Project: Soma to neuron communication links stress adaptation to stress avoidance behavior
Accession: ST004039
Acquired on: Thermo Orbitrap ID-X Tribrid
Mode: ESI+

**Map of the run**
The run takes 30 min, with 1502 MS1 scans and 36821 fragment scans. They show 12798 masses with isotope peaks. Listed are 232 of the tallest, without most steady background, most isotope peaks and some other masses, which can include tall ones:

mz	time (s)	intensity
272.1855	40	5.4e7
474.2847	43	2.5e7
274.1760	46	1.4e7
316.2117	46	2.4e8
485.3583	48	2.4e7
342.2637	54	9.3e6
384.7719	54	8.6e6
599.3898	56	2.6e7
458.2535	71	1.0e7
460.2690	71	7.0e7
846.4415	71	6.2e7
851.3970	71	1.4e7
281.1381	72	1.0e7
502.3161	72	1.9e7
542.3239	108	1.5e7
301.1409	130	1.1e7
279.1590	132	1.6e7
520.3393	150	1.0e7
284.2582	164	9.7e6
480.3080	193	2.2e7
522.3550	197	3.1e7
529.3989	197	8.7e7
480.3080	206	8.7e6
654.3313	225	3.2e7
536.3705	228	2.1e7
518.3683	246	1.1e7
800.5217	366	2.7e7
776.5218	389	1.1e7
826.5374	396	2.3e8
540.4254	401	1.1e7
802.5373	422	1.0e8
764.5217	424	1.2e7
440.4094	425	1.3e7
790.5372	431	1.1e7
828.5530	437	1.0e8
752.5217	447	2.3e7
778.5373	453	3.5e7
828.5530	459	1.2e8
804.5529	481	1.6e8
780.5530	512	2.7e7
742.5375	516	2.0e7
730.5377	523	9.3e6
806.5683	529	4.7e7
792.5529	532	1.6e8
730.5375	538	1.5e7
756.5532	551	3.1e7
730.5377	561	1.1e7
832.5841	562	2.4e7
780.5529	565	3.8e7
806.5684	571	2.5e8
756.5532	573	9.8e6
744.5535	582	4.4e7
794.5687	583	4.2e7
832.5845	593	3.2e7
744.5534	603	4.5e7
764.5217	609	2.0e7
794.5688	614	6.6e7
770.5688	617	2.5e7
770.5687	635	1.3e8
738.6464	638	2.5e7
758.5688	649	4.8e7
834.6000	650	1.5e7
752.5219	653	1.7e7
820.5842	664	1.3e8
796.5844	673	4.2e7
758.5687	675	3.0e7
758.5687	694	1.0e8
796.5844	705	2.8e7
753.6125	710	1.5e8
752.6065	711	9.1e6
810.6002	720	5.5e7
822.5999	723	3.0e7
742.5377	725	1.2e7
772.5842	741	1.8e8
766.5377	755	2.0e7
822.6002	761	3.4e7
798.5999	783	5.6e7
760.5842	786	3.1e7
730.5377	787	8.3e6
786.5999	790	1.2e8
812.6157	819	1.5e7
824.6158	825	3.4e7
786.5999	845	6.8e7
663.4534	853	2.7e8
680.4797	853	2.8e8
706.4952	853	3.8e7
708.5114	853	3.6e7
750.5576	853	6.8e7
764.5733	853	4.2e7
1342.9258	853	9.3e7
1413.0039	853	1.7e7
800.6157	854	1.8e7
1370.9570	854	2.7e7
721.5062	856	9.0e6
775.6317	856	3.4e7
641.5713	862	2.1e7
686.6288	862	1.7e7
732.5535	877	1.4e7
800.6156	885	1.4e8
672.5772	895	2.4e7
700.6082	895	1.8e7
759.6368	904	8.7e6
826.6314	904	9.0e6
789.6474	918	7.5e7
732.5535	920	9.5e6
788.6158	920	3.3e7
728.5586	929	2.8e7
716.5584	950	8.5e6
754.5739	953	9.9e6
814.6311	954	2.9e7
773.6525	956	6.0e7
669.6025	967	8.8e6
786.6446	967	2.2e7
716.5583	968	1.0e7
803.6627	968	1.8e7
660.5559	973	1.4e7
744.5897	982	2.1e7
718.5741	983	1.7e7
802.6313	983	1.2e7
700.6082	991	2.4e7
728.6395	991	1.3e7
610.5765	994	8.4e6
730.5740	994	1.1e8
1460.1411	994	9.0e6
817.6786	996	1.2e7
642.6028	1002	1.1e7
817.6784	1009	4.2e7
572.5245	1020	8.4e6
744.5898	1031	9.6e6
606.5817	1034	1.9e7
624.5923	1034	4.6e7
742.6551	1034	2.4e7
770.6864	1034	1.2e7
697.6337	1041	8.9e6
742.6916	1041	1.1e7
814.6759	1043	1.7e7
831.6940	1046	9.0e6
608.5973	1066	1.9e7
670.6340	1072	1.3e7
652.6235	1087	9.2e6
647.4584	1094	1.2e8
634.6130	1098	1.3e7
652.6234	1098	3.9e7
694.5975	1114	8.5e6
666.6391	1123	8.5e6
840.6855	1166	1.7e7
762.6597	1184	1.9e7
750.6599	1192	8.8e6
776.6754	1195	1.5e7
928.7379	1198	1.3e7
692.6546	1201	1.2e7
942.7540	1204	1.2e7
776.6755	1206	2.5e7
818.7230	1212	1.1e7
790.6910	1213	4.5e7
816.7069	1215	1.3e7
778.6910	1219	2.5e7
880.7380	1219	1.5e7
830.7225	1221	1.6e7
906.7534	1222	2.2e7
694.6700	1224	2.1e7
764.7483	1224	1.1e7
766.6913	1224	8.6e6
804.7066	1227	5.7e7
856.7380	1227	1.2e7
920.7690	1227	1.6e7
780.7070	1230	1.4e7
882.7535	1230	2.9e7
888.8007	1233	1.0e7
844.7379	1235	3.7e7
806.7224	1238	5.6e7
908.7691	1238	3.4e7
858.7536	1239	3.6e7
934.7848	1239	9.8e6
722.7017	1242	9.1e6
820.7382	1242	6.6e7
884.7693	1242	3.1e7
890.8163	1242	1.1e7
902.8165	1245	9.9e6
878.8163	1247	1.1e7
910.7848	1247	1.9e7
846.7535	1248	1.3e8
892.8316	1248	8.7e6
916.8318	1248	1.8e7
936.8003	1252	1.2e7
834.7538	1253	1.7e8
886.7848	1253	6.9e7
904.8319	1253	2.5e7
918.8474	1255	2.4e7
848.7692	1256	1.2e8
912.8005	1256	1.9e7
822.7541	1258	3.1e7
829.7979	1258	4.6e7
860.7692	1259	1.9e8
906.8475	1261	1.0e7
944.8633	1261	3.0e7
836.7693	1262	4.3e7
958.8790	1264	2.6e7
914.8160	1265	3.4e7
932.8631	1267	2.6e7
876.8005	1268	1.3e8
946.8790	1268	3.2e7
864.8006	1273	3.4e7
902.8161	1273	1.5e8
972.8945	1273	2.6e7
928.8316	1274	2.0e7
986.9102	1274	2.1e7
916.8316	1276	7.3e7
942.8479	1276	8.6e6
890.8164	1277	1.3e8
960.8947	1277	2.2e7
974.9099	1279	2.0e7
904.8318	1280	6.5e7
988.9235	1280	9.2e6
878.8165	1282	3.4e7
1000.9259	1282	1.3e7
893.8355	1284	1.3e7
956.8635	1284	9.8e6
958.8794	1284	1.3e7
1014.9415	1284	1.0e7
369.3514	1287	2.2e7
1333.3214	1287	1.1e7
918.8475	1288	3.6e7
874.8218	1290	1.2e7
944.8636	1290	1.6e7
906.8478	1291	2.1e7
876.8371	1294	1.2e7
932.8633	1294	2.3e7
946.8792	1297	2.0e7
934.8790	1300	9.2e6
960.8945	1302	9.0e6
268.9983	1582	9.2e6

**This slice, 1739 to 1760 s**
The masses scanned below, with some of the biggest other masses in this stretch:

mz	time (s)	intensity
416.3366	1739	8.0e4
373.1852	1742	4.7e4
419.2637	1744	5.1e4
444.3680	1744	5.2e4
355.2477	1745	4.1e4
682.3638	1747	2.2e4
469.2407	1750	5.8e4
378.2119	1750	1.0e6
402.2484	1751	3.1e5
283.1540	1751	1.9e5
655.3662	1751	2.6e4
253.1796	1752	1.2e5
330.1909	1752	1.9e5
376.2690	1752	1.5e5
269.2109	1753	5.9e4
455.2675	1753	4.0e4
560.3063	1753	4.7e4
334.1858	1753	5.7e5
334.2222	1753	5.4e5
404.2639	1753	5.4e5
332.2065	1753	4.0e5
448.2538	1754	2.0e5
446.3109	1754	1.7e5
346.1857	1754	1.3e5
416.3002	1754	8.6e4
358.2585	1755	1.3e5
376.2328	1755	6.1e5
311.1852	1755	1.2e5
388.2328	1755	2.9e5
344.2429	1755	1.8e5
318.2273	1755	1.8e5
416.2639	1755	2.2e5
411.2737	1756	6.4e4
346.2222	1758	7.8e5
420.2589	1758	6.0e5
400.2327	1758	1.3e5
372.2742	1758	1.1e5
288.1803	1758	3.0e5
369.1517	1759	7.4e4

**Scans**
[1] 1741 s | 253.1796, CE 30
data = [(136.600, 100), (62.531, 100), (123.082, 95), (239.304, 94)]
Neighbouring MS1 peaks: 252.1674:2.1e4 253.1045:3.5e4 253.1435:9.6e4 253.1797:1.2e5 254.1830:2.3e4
The ion is C15H25O3+. A better scan would help confirm this. Much of the strong signal is not assigned to this ion. The spectrum may be mixed.

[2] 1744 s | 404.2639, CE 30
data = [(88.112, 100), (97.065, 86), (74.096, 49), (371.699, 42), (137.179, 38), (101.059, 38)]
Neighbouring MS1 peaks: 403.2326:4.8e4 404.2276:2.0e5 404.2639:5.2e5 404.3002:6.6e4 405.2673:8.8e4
Tentative composition C20H38NO7+. A better scan would help confirm this.
Peak formulas, by exact mass:
74.096 C4H12N+
88.112 C5H14N+
97.065 C6H9O+
101.059 C5H9O2+

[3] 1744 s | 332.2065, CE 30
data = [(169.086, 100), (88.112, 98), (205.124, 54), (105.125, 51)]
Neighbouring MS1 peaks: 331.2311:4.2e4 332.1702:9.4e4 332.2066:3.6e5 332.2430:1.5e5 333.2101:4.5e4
Tentative composition C16H30NO6+. A better scan would help confirm this.
Peak formulas, by exact mass:
88.112 C5H14N+
169.086 C9H13O3+

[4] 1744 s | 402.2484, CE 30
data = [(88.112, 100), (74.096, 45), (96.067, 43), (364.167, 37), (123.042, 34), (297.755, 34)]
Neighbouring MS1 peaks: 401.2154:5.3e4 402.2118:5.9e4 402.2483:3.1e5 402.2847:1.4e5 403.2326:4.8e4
Tentative composition C20H36NO7+. A better scan would help confirm this. Much of the strong signal is not assigned to this ion.

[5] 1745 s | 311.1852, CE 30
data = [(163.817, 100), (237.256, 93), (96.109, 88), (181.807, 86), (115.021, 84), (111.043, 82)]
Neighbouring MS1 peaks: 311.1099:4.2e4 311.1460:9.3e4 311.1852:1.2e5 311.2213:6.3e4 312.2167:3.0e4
Tentative composition C17H27O5+. This ion alone may not settle the call. Much of the strong signal is not assigned to this ion. The spectrum may be mixed.

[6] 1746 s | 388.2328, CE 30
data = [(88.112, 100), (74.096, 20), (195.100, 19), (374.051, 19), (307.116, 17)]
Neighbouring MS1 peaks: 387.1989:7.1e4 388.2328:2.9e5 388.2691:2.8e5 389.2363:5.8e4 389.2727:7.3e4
Tentative composition C19H34NO7+. A better scan would help confirm this. The spectrum may be mixed.
Peak formulas, by exact mass:
74.096 C4H12N+
88.112 C5H14N+

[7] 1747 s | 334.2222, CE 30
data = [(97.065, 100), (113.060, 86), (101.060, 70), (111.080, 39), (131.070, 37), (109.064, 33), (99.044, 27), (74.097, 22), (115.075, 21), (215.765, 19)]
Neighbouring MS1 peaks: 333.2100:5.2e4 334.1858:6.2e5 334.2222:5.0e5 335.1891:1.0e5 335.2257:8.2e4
The ion is C16H32NO6+.
Peak formulas, by exact mass:
97.065 C6H9O+
99.044 C5H7O2+
101.060 C5H9O2+
109.064 C7H9O+
111.080 C7H11O+
113.060 C6H9O2+
115.075 C6H11O2+
131.070 C6H11O3+

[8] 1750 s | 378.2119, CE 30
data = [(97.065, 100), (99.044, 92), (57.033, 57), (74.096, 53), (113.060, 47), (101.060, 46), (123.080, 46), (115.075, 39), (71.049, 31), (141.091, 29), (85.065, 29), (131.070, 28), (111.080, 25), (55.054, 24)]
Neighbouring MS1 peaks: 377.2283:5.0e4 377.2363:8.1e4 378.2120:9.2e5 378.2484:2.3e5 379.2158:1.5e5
The ion is C17H32NO8+.
Peak formulas, by exact mass:
55.054 C4H7+
57.033 C3H5O+
71.049 C4H7O+
85.065 C5H9O+
97.065 C6H9O+
99.044 C5H7O2+
101.060 C5H9O2+
111.080 C7H11O+
113.060 C6H9O2+
115.075 C6H11O2+
123.080 C8H11O+
131.070 C6H11O3+
141.091 C8H13O2+

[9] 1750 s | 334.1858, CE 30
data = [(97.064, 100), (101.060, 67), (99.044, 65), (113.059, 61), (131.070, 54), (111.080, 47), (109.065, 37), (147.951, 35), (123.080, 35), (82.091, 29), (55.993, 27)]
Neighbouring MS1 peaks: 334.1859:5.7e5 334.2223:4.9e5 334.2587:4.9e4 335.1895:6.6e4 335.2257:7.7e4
The ion is C15H28NO7+.
Peak formulas, by exact mass:
97.064 C6H9O+
99.044 C5H7O2+
101.060 C5H9O2+
109.065 C7H9O+
111.080 C7H11O+
113.059 C6H9O2+
123.080 C8H11O+
131.070 C6H11O3+

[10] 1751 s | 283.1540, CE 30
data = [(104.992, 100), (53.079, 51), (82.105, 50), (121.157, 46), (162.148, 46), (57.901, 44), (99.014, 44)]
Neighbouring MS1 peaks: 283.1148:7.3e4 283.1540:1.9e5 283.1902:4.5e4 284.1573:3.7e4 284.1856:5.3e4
Tentative composition C15H23O5+. This ion alone may not settle the call. Much of the strong signal is not assigned to this ion. The spectrum may be mixed.

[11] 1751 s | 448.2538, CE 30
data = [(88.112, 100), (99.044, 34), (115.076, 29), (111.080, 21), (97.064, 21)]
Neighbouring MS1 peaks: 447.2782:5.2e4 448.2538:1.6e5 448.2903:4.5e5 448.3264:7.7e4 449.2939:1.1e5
Small ions: 111.080 C7H11O+, 99.044 C5H7O2+, 88.112 C5H14N+. The spectrum may be mixed.

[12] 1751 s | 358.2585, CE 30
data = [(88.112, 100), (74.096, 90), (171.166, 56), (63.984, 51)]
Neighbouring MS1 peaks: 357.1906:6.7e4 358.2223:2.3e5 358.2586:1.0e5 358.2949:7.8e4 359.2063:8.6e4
Tentative composition C19H36NO5+. The spectrum may be mixed.
Peak formulas, by exact mass:
74.096 C4H12N+
88.112 C5H14N+

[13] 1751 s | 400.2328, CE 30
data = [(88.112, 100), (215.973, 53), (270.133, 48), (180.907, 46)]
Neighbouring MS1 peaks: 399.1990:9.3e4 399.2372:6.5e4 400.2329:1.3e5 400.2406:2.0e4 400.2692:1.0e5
Tentative composition C20H34NO7+. A better scan would help confirm this. The spectrum may be mixed.
Chance of each structure for C20H33NO7 [M+H]+:
candoxatrilat, COCCOCC(CC1(C(=O)NC2CCC(C(=O)O)CC2)CCCC1)C(=O)O (0.21)
none of these (0.79)
Peak formulas, by exact mass:
88.112 C5H14N+
270.133 C13H20NO5+

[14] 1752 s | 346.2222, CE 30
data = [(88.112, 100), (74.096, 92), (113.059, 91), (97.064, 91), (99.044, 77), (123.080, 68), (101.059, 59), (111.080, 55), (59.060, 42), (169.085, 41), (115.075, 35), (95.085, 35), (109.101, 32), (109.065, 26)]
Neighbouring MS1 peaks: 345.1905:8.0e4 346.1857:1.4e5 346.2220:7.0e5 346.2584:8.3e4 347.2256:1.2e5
Tentative composition C17H32NO6+. A better scan would help confirm this.
Peak formulas, by exact mass:
74.096 C4H12N+
88.112 C5H14N+
95.085 C7H11+
97.064 C6H9O+
99.044 C5H7O2+
101.059 C5H9O2+
109.065 C7H9O+
109.101 C8H13+
111.080 C7H11O+
113.059 C6H9O2+
115.075 C6H11O2+
123.080 C8H11O+
169.085 C9H13O3+

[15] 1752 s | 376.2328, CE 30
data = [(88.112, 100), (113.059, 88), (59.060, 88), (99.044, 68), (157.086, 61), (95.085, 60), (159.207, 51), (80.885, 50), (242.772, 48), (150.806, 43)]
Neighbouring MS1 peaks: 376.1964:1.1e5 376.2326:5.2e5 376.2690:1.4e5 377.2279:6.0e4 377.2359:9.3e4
Tentative composition C18H34NO7+. A better scan would help confirm this.
Peak formulas, by exact mass:
88.112 C5H14N+
95.085 C7H11+
99.044 C5H7O2+
113.059 C6H9O2+
157.086 C8H13O3+

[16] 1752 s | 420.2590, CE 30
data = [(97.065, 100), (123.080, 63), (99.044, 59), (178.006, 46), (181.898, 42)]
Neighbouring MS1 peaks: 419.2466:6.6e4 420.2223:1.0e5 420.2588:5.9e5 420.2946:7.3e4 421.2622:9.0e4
Tentative composition C20H38NO8+. A better scan would help confirm this.
Peak formulas, by exact mass:
97.065 C6H9O+
99.044 C5H7O2+
123.080 C8H11O+

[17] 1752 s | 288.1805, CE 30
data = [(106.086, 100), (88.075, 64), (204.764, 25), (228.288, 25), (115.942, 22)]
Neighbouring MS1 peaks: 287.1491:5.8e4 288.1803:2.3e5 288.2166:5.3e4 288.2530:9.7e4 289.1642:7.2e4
Tentative composition C14H26NO5+.
Peak formulas, by exact mass:
88.075 C4H10NO+
106.086 C4H12NO2+

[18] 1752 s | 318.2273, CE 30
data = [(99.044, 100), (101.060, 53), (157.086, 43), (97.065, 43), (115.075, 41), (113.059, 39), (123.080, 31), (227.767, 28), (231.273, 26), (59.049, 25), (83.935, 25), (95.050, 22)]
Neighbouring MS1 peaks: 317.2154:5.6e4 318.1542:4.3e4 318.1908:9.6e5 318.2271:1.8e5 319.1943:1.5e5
Tentative composition C16H32NO5+. The spectrum may be mixed.
Peak formulas, by exact mass:
59.049 C3H7O+
95.050 C6H7O+
97.065 C6H9O+
99.044 C5H7O2+
101.060 C5H9O2+
113.059 C6H9O2+
115.075 C6H11O2+
123.080 C8H11O+
157.086 C8H13O3+

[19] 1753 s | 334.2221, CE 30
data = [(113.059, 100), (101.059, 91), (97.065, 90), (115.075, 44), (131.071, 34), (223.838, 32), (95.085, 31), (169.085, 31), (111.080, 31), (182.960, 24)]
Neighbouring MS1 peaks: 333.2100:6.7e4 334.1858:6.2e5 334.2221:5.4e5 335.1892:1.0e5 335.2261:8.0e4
Likely formula C16H28O6 ([M+NH4]+, ion C16H32NO6+). The spectrum may be mixed.
Peak formulas, by exact mass:
95.085 C7H11+
97.065 C6H9O+
101.059 C5H9O2+
111.080 C7H11O+
113.059 C6H9O2+
115.075 C6H11O2+
131.071 C6H11O3+
169.085 C9H13O3+

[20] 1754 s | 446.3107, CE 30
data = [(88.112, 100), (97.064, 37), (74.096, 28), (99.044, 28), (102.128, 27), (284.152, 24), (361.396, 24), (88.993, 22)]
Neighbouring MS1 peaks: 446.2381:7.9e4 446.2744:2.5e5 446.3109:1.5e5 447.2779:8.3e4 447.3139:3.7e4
Ranked ion formulas (unconfirmed): C23H44NO7+, score 0.74. If right, neutral C23H43NO7, [M+H]+. Under C23H44NO7+: peaks explained: 102.128 C6H16N+, 99.044 C5H7O2+, 97.064 C6H9O+, 88.112 C5H14N+, 74.096 C4H12N+. The spectrum may be mixed.

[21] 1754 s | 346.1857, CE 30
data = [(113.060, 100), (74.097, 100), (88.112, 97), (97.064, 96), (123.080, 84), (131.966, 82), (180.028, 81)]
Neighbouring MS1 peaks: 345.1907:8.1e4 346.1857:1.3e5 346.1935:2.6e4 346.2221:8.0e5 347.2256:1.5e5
Tentative composition C16H28NO7+. The spectrum may be mixed.
Peak formulas, by exact mass:
74.097 C4H12N+
88.112 C5H14N+
97.064 C6H9O+
113.060 C6H9O2+
123.080 C8H11O+

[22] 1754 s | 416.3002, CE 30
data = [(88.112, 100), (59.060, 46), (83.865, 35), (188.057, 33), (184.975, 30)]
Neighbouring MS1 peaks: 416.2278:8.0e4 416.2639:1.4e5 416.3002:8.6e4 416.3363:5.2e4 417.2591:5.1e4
Tentative composition C22H42NO6+. A better scan would help confirm this. The spectrum may be mixed.

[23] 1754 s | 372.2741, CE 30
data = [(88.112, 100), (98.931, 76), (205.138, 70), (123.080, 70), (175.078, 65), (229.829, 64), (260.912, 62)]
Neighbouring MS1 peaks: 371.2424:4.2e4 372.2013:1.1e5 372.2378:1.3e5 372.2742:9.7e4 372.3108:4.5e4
The ion is C20H38NO5+. A better scan would help confirm this. Much of the strong signal is not assigned to this ion. The spectrum may be mixed.

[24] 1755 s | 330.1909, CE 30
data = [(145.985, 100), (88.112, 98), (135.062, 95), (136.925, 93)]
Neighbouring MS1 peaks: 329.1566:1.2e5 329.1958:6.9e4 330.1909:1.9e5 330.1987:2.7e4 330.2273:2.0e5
Tentative composition C16H28NO6+. A better scan would help confirm this. The spectrum may be mixed.

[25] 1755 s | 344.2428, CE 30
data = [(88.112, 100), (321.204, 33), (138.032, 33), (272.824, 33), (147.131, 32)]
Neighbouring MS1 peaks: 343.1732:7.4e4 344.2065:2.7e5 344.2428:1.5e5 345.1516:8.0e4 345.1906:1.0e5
The ion is C18H34NO5+. A better scan would help confirm this. The spectrum may be mixed.

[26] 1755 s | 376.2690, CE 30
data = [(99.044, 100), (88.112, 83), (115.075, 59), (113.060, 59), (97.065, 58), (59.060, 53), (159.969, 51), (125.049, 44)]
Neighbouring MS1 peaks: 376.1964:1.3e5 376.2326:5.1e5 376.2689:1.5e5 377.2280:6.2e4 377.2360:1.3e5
The ion is C19H38NO6+. A better scan would help confirm this. The spectrum may be mixed.
Peak formulas, by exact mass:
88.112 C5H14N+
97.065 C6H9O+
99.044 C5H7O2+
113.060 C6H9O2+
115.075 C6H11O2+

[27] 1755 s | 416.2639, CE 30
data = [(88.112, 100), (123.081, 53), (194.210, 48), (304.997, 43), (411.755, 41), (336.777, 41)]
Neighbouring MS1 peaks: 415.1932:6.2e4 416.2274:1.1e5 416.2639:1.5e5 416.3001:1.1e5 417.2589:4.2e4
Tentative composition C21H38NO7+. This ion alone may not settle the call. Much of the strong signal is not assigned to this ion. The spectrum may be mixed.

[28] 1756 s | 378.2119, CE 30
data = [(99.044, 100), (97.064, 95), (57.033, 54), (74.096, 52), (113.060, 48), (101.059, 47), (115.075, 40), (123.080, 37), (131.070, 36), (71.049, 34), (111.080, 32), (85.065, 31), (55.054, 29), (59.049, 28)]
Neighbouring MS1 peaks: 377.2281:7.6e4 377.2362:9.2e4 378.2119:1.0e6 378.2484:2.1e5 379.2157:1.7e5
The ion is C17H32NO8+.
Peak formulas, by exact mass:
55.054 C4H7+
57.033 C3H5O+
59.049 C3H7O+
71.049 C4H7O+
85.065 C5H9O+
97.064 C6H9O+
99.044 C5H7O2+
101.059 C5H9O2+
111.080 C7H11O+
113.060 C6H9O2+
115.075 C6H11O2+
123.080 C8H11O+
131.070 C6H11O3+

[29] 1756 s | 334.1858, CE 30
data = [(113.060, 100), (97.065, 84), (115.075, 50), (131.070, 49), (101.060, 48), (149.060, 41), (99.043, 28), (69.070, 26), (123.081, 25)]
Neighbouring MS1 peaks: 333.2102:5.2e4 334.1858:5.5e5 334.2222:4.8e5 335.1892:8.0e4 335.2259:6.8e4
The ion is C15H28NO7+.
Peak formulas, by exact mass:
69.070 C5H9+
97.065 C6H9O+
99.043 C5H7O2+
101.060 C5H9O2+
113.060 C6H9O2+
115.075 C6H11O2+
131.070 C6H11O3+
149.060 C9H9O2+

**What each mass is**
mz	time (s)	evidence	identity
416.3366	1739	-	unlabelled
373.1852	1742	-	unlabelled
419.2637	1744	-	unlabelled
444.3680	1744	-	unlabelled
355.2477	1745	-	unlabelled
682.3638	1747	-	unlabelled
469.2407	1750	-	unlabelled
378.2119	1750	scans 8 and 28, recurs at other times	C17H32NO8+ (perhaps background, or a peak's tail)
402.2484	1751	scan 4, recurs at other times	tentatively C20H36NO7+ (the spectrum may be mixed) (perhaps background, or a peak's tail)
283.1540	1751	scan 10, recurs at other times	tentatively C15H23O5+ (the spectrum may be mixed) (perhaps background, or a peak's tail)
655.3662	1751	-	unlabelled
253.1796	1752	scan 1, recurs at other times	probably C15H25O3+ (the spectrum may be mixed) (perhaps background, or a peak's tail)
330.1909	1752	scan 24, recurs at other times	tentatively C16H28NO6+ (the spectrum may be mixed) (perhaps background, or a peak's tail)
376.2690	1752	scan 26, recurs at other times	probably C19H38NO6+ (the spectrum may be mixed) (perhaps background, or a peak's tail)
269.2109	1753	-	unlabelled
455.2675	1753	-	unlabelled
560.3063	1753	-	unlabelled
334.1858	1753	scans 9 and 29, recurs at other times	C15H28NO7+ (perhaps background, or a peak's tail)
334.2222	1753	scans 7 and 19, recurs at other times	probably C16H28O6 [M+NH4]+ (the spectrum may be mixed) (perhaps background, or a peak's tail)
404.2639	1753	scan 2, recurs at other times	tentatively C20H38NO7+ (perhaps background, or a peak's tail)
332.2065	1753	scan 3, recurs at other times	tentatively C16H30NO6+ (perhaps background, or a peak's tail)
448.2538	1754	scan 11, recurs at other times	unlabelled (perhaps background, or a peak's tail)
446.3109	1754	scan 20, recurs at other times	unlabelled (perhaps background, or a peak's tail)
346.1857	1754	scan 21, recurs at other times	tentatively C16H28NO7+ (the spectrum may be mixed) (perhaps background, or a peak's tail)
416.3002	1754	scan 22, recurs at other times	tentatively C22H42NO6+ (the spectrum may be mixed) (perhaps background, or a peak's tail)
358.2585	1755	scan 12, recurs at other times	tentatively C19H36NO5+ (the spectrum may be mixed) (perhaps background, or a peak's tail)
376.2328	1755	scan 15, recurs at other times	tentatively C18H34NO7+ (perhaps background, or a peak's tail)
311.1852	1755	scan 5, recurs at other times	tentatively C17H27O5+ (the spectrum may be mixed) (perhaps background, or a peak's tail)
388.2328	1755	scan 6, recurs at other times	tentatively C19H34NO7+ (the spectrum may be mixed) (perhaps background, or a peak's tail)
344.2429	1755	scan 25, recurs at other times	probably C18H34NO5+ (the spectrum may be mixed) (perhaps background, or a peak's tail)
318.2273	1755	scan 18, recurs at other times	tentatively C16H32NO5+ (the spectrum may be mixed) (perhaps background, or a peak's tail)
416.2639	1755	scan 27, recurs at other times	tentatively C21H38NO7+ (the spectrum may be mixed) (perhaps background, or a peak's tail)
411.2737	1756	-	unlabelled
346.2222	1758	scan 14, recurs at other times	tentatively C17H32NO6+ (perhaps background, or a peak's tail)
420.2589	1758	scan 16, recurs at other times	tentatively C20H38NO8+ (perhaps background, or a peak's tail)
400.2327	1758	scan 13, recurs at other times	tentatively C20H34NO7+ (the spectrum may be mixed) (perhaps background, or a peak's tail)
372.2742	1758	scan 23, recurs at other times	probably C20H38NO5+ (the spectrum may be mixed) (perhaps background, or a peak's tail)
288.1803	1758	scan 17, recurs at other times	tentatively C14H26NO5+ (perhaps background, or a peak's tail)
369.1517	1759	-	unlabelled